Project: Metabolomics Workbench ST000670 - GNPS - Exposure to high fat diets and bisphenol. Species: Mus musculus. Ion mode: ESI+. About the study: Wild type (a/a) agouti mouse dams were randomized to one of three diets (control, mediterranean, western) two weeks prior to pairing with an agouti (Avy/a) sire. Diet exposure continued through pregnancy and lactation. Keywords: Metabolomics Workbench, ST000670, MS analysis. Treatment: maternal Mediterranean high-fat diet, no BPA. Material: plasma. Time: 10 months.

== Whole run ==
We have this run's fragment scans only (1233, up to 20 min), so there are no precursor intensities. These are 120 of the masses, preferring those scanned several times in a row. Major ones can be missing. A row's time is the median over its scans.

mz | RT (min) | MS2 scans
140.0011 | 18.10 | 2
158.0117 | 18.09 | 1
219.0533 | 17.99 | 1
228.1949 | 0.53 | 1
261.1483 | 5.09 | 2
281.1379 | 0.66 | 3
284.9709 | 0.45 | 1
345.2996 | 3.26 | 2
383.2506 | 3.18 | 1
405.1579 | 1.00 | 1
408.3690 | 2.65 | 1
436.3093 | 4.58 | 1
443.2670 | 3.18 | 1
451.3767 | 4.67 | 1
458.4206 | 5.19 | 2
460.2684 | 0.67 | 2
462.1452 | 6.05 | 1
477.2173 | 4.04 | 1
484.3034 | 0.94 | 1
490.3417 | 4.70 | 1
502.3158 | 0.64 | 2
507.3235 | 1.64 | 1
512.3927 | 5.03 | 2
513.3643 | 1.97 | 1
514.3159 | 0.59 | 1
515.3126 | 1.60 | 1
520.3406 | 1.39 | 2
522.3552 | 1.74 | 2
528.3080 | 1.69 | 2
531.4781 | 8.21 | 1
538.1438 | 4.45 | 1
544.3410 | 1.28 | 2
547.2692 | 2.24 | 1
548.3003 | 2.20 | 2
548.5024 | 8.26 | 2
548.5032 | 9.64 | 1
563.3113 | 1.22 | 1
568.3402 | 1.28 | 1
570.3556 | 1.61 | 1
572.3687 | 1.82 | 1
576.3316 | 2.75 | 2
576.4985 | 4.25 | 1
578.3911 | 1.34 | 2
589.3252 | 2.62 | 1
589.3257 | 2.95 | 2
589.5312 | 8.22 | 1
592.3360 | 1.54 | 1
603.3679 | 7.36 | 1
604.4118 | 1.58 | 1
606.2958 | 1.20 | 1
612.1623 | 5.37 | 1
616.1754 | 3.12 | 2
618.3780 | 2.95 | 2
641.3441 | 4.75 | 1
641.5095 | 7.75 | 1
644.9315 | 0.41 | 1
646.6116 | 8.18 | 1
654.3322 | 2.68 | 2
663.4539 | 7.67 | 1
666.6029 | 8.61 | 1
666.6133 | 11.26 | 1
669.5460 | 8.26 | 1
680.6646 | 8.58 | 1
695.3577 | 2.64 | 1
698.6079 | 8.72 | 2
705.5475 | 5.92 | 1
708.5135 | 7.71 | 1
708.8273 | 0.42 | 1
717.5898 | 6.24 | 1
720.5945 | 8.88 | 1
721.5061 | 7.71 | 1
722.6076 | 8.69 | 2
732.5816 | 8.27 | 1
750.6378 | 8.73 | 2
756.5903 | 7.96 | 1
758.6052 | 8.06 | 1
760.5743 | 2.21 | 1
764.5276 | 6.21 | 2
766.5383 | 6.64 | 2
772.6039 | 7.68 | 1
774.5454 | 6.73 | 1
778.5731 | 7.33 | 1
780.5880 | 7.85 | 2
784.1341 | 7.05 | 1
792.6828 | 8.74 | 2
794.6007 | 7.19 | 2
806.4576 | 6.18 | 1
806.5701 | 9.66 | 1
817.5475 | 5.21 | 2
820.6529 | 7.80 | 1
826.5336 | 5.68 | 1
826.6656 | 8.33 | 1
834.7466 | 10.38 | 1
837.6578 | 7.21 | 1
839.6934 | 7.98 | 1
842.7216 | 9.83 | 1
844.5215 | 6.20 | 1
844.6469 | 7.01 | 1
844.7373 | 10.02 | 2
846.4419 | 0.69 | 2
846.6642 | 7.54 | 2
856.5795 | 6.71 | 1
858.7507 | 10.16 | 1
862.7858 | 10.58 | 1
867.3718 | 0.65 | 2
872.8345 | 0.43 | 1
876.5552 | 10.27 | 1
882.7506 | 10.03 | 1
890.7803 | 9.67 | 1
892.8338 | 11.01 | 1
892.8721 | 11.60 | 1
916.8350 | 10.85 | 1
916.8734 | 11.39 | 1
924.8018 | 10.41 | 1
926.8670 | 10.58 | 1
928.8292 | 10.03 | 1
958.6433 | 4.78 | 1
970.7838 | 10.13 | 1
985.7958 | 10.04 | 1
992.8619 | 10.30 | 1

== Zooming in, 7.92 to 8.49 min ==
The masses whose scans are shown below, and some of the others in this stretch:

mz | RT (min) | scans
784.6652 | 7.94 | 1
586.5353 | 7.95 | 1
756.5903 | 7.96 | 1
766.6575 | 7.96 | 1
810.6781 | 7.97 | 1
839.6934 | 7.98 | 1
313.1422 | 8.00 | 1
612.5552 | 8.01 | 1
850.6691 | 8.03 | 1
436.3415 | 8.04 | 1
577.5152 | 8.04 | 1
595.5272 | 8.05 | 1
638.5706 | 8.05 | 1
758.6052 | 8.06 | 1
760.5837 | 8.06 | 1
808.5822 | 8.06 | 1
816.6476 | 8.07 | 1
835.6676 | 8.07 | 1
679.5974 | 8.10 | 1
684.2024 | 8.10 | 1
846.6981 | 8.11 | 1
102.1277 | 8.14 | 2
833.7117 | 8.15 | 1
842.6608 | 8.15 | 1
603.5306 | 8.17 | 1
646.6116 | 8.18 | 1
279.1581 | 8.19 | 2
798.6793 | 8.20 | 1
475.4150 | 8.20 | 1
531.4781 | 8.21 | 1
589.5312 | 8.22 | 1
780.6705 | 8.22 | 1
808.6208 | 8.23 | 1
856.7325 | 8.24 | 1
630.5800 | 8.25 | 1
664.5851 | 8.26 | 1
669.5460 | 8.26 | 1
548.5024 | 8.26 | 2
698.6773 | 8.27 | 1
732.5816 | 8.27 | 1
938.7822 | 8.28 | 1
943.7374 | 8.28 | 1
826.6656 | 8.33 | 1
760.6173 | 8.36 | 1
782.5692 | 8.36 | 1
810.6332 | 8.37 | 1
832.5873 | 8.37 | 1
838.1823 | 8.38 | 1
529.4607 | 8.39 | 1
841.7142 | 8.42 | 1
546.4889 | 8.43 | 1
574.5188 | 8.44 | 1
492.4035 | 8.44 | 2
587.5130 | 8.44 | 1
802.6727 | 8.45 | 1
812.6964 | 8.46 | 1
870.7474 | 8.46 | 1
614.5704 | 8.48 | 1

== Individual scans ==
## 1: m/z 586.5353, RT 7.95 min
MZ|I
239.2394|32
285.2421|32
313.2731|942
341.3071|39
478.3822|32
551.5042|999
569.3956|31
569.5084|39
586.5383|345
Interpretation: C35H72NO5+; most likely C35H68O5 as [M+NH4]+. No structure assigned. Confidence 0.99. Class: Glycerolipids.
Assigned peaks:
  586.5383 = precursor
  551.5042 = C35H67O4+ loss of H2O + NH3
  313.2731 = C19H37O3+

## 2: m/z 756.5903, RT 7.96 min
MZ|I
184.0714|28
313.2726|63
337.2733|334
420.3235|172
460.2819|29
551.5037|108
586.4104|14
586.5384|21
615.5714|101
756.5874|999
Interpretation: The ion is C43H83NO7P+. Confidence 1.00. Class: Glycerophospholipids.
Assigned peaks:
  756.5874 = precursor
  615.5714 = C41H75O3+
  551.5037 = C35H67O4+
  460.2819 = C23H43NO6P+
  420.3235 = C22H47NO4P+
  337.2733 = C21H37O3+
  313.2726 = C19H37O3+

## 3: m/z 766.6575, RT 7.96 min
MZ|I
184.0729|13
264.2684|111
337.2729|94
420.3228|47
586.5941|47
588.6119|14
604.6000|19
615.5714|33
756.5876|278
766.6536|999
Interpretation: Ion formula probably C46H88NO7+. Confidence 0.74.
Assigned peaks:
  766.6536 = precursor
  615.5714 = C41H75O3+
  604.6000 = C40H78NO2+
  586.5941 = C40H76NO+
  337.2729 = C21H37O3+
  264.2684 = C18H34N+

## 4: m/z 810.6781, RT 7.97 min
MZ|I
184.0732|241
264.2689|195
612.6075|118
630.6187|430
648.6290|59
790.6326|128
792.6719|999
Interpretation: A weak lead: HexCer 42:2;O2, C48H91NO8, [M+H]+. Confidence 0.55.
Assigned peaks:
  792.6719 = C48H90NO7+ loss of H2O
  648.6290 = C42H82NO3+
  630.6187 = C42H80NO2+
  612.6075 = C42H78NO+
  264.2689 = C18H34N+

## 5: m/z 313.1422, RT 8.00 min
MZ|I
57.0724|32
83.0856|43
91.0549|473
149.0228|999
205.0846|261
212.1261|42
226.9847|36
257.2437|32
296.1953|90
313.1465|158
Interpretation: [M+H]+ of C19H20O4; probably Benzyl butyl phthalate, CCCCOC(=O)c1ccccc1C(=O)OCc1ccccc1 or a near isomer. Confidence 0.80. Class: Benzene and substituted derivatives.
Structure candidates for C19H20O4 [M+H]+, most likely first:
  Benzyl butyl phthalate, CCCCOC(=O)c1ccccc1C(=O)OCc1ccccc1, p=44%
  other, p=56%
Assigned peaks:
  313.1465 = precursor
  205.0846 = C12H13O3+
  149.0228 = C8H5O3+
  91.0549 = C7H7+
  83.0856 = C6H11+

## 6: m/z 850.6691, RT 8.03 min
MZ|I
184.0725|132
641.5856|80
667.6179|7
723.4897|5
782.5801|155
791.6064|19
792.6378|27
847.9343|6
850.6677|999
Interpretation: [M+H]+ of PC O-42:5, C50H92NO7P (rule-based lipid annotation).
Assigned peaks:
  850.6677 = precursor
  792.6378 = C48H89O6P+•
  641.5856 = C43H77O3+
  184.0725 = C5H15NO4P+

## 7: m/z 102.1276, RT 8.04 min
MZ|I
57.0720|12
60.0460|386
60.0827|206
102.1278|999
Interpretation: Ion formula probably C6H16N+.

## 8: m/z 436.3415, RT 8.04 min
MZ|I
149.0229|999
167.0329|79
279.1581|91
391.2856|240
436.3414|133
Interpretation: Ion formula probably C26H46NO4+. The call may need more than this one scan. Confidence 0.65.
Assigned peaks:
  436.3414 = precursor
  391.2856 = C24H39O4+ loss of C2H7N
  279.1581 = C16H23O4+
  167.0329 = C8H7O4+
  149.0229 = C8H5O3+

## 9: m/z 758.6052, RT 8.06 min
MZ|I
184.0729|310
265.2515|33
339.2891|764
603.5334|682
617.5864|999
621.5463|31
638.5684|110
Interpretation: The ion is C43H85NO7P+. Confidence 0.99. Class: Glycerophospholipids.
Assigned peaks:
  617.5864 = C41H77O3+
  603.5334 = C39H71O4+
  339.2891 = C21H39O3+
  184.0729 = C5H15NO4P+

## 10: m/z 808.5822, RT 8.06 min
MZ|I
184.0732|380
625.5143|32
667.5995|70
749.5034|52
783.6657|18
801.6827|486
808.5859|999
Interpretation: The ion is C44H84NNaO8P+. Confidence 0.98.
Assigned peaks:
  808.5859 = precursor
  749.5034 = C41H75NaO8P+ loss of C3H9N
  667.5995 = C43H80NaO3+

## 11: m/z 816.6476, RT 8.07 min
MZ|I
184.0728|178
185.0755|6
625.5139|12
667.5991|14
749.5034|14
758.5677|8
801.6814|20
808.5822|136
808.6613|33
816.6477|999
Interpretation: phosphatidylcholine; PC 38:1; C46H90NO8P; [M+H]+. Only the total of carbons and double bonds is known.
Assigned peaks:
  816.6477 = precursor
  758.5677 = C42H81NO8P+ loss of C4H10
  667.5991 = C45H79O3+
  625.5139 = C34H74O7P+
  184.0728 = C5H15NO4P+

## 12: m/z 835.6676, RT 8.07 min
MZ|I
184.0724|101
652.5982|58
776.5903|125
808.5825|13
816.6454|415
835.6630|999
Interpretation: Probably SM 42:2;O2, C47H93N2O6P, as [M+Na]+. Confidence 0.86.
Assigned peaks:
  835.6630 = precursor
  776.5903 = C44H84NNaO6P+ loss of C3H9N

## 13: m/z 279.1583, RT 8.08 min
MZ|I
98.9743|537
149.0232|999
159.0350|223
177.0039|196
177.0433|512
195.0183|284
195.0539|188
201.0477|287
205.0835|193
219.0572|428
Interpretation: C16H23O4+; most likely C16H22O4 as [M+H]+. No structure assigned. Much of the strong signal is not assigned to this ion.

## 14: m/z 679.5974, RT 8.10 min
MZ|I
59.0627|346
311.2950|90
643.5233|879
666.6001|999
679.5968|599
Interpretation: Likely inorganic or metal-containing ion. Confidence 0.80.

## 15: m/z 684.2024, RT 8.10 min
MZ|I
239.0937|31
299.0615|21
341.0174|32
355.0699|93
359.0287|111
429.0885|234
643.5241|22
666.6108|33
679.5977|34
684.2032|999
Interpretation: Likely siloxane background ion. Confidence 0.95.

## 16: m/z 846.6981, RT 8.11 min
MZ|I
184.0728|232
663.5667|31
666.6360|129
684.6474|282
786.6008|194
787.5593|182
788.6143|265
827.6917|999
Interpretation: Mass differences fit C6H10O5 to 684.6474, C6H12O6 to 666.6360.

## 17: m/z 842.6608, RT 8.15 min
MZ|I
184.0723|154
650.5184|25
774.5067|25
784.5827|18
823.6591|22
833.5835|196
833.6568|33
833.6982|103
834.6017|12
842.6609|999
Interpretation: Level 3: PC 40:2 | C48H92NO8P | [M+H]+.
Assigned peaks:
  842.6609 = precursor
  784.5827 = C44H83NO8P+ loss of C4H10
  184.0723 = C5H15NO4P+

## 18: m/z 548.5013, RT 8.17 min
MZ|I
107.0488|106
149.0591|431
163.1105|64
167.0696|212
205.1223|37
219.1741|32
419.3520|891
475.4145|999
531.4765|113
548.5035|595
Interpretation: [M+NH4]+ of C35H62O3; probably Irganox 1076, CCCCCCCCCCCCCCCCCCOC(=O)CCc1cc(C(C)(C)C)c(O)c(C(C)(C)C)c1 or a near isomer. Confidence 0.77. Class: Fatty Acyls.
Assigned peaks:
  548.5035 = precursor
  531.4765 = C35H63O3+ loss of NH3
  475.4145 = C31H55O3+ loss of C4H11N
  419.3520 = C27H47O3+
  167.0696 = C9H11O3+
  163.1105 = C11H15O+
  149.0591 = C9H9O2+
  107.0488 = C7H7O+

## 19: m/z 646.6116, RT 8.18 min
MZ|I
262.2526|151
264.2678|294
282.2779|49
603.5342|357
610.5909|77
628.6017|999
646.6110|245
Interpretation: C42H80NO3+; most likely C42H79NO3 as [M+H]+. No structure assigned. Confidence 0.97. Class: Sphingolipids.
Assigned peaks:
  646.6110 = precursor
  628.6017 = C42H78NO2+ loss of H2O
  610.5909 = C42H76NO+ loss of 2 H2O
  282.2779 = C18H36NO+
  264.2678 = C18H34N+
  262.2526 = C18H32N+

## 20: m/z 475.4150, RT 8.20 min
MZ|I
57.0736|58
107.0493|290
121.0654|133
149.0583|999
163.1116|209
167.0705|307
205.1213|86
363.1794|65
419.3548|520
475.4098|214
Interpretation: Ion formula probably C31H55O3+. This scan alone may not settle the call.

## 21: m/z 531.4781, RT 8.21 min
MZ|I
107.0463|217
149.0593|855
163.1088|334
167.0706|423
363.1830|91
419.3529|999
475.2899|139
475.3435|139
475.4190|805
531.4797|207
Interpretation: Comes out with scan 18, and the two masses fit one molecule, C35H62O3, as [M+NH4]+ there and [M+H]+ here. Tentatively Irganox 1076, CCCCCCCCCCCCCCCCCCOC(=O)CCc1cc(C(C)(C)C)c(O)c(C(C)(C)C)c1 or a related isomer (C35H62O3, [M+H]+). Confidence 0.54. Class: Fatty Acyls. This scan alone may not settle the call.
Assigned peaks:
  531.4797 = precursor
  419.3529 = C27H47O3+
  167.0706 = C9H11O3+
  149.0593 = C9H9O2+

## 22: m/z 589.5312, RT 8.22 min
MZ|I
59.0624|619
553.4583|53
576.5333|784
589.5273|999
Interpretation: The ion is C37H69N2O3+. Another ion of the same compound would help confirm this. Much of the strong signal is not assigned to this ion.

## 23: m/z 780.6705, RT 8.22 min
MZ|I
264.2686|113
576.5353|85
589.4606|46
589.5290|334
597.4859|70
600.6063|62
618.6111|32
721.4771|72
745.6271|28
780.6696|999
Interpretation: Probably HexCer 41:1;O2, C47H91NO8, as [M+H-H2O]+. Confidence 0.76.
Assigned peaks:
  780.6696 = precursor
  600.6063 = C41H78NO+
  576.5353 = C37H70NO3+
  264.2686 = C18H34N+

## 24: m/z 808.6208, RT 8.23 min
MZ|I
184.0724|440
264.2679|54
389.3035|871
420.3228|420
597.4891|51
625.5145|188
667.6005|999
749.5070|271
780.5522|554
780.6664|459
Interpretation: The ion is C47H87NO7P+. Confidence 0.99. Class: Glycerophospholipids.
Assigned peaks:
  667.6005 = C45H79O3+
  389.3035 = C25H41O3+
  264.2679 = C18H34N+
  184.0724 = C5H15NO4P+

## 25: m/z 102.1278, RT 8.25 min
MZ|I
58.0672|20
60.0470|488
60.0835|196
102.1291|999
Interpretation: Ion formula probably C6H16N+.

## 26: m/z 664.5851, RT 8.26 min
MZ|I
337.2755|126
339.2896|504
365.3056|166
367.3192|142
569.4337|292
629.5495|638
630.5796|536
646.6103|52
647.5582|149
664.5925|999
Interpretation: Formula only (level 4): ion C41H78NO5+; adduct uncertain.
Assigned peaks:
  664.5925 = precursor
  647.5582 = C41H75O5+ loss of NH3
  629.5495 = C41H73O4+ loss of H2O + NH3
  367.3192 = C23H43O3+
  365.3056 = C23H41O3+
  339.2896 = C21H39O3+

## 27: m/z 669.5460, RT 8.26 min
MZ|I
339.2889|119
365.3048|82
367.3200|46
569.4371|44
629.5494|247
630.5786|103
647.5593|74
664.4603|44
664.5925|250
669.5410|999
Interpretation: The ion is C41H74NaO5+.

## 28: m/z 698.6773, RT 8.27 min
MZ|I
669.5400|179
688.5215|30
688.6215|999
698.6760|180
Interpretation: Likely inorganic or metal-containing ion. Confidence 0.80.

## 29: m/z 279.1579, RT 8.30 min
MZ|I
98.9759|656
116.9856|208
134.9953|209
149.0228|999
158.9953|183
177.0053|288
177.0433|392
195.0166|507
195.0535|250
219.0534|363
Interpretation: The ion is C16H23O4+. Possibly formed in the source. Much of the strong signal is not assigned to this ion.

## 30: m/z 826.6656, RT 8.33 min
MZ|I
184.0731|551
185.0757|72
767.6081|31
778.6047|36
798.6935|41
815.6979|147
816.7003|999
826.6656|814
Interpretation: Lipid: PC O-40:3 (C48H92NO7P, [M+H]+). Only the total of carbons and double bonds is known.
Assigned peaks:
  826.6656 = precursor
  184.0731 = C5H15NO4P+

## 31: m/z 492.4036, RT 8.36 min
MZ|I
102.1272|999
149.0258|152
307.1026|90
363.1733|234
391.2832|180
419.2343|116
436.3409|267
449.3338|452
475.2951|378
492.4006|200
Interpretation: Mass differences fit C4H8 to 436.3409. By mass alone: 102.1272 C6H16N+.

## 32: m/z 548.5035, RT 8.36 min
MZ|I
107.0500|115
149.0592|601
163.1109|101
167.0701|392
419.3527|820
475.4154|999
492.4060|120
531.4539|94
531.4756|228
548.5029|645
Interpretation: [M+NH4]+ of C35H62O3; probably Irganox 1076, CCCCCCCCCCCCCCCCCCOC(=O)CCc1cc(C(C)(C)C)c(O)c(C(C)(C)C)c1 or a near isomer. Confidence 0.75. Class: Fatty Acyls.
Assigned peaks:
  548.5029 = precursor
  531.4756 = C35H63O3+ loss of NH3
  475.4154 = C31H55O3+ loss of C4H11N
  419.3527 = C27H47O3+
  167.0701 = C9H11O3+
  163.1109 = C11H15O+
  149.0592 = C9H9O2+
  107.0500 = C7H7O+

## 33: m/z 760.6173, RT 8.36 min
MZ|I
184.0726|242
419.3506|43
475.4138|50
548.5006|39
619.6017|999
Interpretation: The ion is C43H87NO7P+. Confidence 0.96.
Assigned peaks:
  619.6017 = C41H79O3+
  184.0726 = C5H15NO4P+

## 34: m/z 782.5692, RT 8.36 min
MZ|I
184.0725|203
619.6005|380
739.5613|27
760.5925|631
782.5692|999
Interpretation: Ion formula probably C44H81NO8P+.

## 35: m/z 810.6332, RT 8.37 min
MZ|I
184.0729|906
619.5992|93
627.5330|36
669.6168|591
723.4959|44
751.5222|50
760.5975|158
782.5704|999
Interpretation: Level 4: C47H89NO7P+.
Assigned peaks:
  760.5975 = C46H83NO5P+
  669.6168 = C45H81O3+
  619.5992 = C41H79O3+
  184.0729 = C5H15NO4P+

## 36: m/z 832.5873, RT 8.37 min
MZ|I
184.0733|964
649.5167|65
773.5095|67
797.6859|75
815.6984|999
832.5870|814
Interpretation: The ion is C48H83NO8P+.

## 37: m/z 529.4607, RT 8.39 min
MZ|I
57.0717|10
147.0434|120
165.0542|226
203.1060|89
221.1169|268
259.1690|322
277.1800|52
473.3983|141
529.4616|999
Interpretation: Tentatively CCCCCCCCCCCCCCCCCCOC(=O)C=Cc1cc(C(C)(C)C)c(O)c(C(C)(C)C)c1 or a related isomer (C35H60O3, [M+H]+). Confidence 0.67.
Assigned peaks:
  529.4616 = precursor
  473.3983 = C31H53O3+ loss of C4H8
  277.1800 = C17H25O3+
  259.1690 = C17H23O2+
  221.1169 = C13H17O3+
  203.1060 = C13H15O2+
  165.0542 = C9H9O3+
  147.0434 = C9H7O2+

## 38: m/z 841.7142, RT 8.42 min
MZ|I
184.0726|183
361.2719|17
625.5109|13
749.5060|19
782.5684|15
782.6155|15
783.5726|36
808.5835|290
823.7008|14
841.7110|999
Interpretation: sphingomyelin; SM 44:2;O2; C49H97N2O6P; [M+H]+.
Assigned peaks:
  841.7110 = precursor
  823.7008 = C49H96N2O5P+ loss of H2O
  184.0726 = C5H15NO4P+

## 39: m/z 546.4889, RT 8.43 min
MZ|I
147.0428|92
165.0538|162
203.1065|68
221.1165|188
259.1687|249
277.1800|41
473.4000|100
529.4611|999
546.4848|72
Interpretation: Appears at about the same time as scan 37, and together they fit one molecule, C35H60O3, as [M+H]+ there and [M+NH4]+ here. The ion is then C35H64NO3+.
Assigned peaks:
  546.4848 = precursor
  529.4611 = C35H61O3+ loss of NH3
  473.4000 = C31H53O3+ loss of C4H11N
  277.1800 = C17H25O3+
  259.1687 = C17H23O2+
  221.1165 = C13H17O3+
  203.1065 = C13H15O2+
  165.0538 = C9H9O3+
  147.0428 = C9H7O2+

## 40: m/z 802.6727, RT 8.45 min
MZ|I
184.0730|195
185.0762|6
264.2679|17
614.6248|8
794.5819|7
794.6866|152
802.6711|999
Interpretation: Lipid: PC O-38:1 (C46H92NO7P, [M+H]+).
Assigned peaks:
  802.6711 = precursor
  614.6248 = C42H80NO+
  264.2679 = C18H34N+
  184.0730 = C5H15NO4P+

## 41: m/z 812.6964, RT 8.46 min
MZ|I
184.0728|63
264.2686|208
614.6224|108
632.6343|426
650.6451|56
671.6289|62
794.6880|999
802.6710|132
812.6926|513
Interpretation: The ion is C48H94NO8+. Confidence 1.00. Class: Sphingolipids.
Assigned peaks:
  812.6926 = precursor
  794.6880 = C48H92NO7+ loss of H2O
  671.6289 = C45H83O3+
  650.6451 = C42H84NO3+
  632.6343 = C42H82NO2+
  614.6224 = C42H80NO+
  264.2686 = C18H34N+

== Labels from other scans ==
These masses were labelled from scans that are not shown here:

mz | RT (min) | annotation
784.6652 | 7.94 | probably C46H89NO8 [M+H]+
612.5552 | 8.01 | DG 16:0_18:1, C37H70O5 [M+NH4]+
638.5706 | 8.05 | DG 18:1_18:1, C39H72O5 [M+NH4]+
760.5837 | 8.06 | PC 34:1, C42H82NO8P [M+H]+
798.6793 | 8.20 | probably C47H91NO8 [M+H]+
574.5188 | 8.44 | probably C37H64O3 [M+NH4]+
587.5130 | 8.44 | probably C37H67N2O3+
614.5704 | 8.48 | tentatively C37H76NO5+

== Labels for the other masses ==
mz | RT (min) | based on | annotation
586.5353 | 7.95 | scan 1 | probably C35H68O5 [M+NH4]+
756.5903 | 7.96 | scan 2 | C43H83NO7P+
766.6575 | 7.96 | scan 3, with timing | probably [M+H-H2O]+ of the molecule that gives 784.6652 (C46H89NO8)
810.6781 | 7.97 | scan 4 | tentatively HexCer 42:2;O2, C48H91NO8 [M+H]+
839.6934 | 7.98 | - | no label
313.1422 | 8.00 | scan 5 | likely Benzyl butyl phthalate or an isomer, C19H20O4 [M+H]+, usually a lab contaminant
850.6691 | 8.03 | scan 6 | PC O-42:5, C50H92NO7P [M+H]+
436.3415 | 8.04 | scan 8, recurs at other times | tentatively C26H46NO4+ (perhaps background, or a peak's tail)
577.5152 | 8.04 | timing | probably [M+H-H2O]+ of the molecule that gives 612.5552 (DG 16:0_18:1)
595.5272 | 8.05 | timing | probably [M+H]+ of the molecule that gives 612.5552 (DG 16:0_18:1)
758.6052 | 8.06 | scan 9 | C43H85NO7P+
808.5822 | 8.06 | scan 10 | C44H84NNaO8P+
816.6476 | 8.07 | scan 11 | PC 38:1, C46H90NO8P [M+H]+
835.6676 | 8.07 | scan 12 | likely SM 42:2;O2, C47H93N2O6P [M+Na]+
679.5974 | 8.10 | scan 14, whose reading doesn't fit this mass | no label
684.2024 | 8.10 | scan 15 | probably a siloxane background ion
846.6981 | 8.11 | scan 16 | no label
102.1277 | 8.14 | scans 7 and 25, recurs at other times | tentatively C6H16N+ (perhaps background, or a peak's tail)
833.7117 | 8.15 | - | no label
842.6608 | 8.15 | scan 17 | PC 40:2, C48H92NO8P [M+H]+
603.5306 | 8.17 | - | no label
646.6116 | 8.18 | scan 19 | probably C42H79NO3 [M+H]+
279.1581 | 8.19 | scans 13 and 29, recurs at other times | probably C16H22O4 [M+H]+ (the spectrum may be mixed) (perhaps background, or a peak's tail)
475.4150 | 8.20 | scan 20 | tentatively C31H55O3+
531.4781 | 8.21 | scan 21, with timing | probably [M+H]+ of the molecule that gives 548.5024 (likely Irganox 1076 or an isomer), usually a lab contaminant
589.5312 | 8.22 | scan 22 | probably C37H69N2O3+ (the spectrum may be mixed)
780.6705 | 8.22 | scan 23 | likely HexCer 41:1;O2, C47H91NO8 [M+H-H2O]+
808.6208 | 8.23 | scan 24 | C47H87NO7P+
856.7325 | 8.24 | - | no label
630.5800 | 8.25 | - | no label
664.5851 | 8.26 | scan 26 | C41H78NO5+
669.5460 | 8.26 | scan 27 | probably C41H74NaO5+
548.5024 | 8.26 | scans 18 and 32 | likely Irganox 1076 or an isomer, C35H62O3 [M+NH4]+, usually a lab contaminant
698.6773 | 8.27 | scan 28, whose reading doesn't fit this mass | no label
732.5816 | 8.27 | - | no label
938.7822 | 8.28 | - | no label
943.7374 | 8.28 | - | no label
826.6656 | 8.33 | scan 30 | PC O-40:3, C48H92NO7P [M+H]+
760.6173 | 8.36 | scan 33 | C43H87NO7P+
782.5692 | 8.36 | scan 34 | tentatively C44H81NO8P+
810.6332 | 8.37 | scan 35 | C47H89NO7P+
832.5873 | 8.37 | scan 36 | probably C48H83NO8P+
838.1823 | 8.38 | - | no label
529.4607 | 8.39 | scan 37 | tentatively CCCCCCCCCCCCCCCCCCOC(=O)C=Cc1cc(C(C)(C)C)c(O)c(C(C)(C)C)c1 or an isomer, C35H60O3 [M+H]+, usually a lab contaminant
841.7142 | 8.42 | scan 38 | SM 44:2;O2, C49H97N2O6P [M+H]+
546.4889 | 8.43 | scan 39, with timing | probably [M+NH4]+ of the molecule that gives 529.4607 (C35H60O3), usually a lab contaminant
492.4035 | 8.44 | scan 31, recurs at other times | no label (perhaps background, or a peak's tail)
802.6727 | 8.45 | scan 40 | PC O-38:1, C46H92NO7P [M+H]+
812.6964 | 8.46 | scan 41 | C48H94NO8+
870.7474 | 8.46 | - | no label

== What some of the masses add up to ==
- At 7.94 min, 2 masses probably come from one molecule, C46H89NO8: 784.6652 [M+H]+ and 766.6575 [M+H-H2O]+.
- At 8.01 min, 3 masses probably come from one molecule, DG 16:0_18:1 (C37H70O5): 612.5552 [M+NH4]+, 595.5272 [M+H]+ and 577.5152 [M+H-H2O]+.
- At 8.26 min, 2 masses probably come from one molecule, likely Irganox 1076 or an isomer (C35H62O3), usually a lab contaminant: 548.5024 [M+NH4]+ and 531.4781 [M+H]+.
- At 8.39 min, 2 masses probably come from one molecule, tentatively CCCCCCCCCCCCCCCCCCOC(=O)C=Cc1cc(C(C)(C)C)c(O)c(C(C)(C)C)c1 or an isomer (C35H60O3), usually a lab contaminant: 529.4607 [M+H]+ and 546.4889 [M+NH4]+.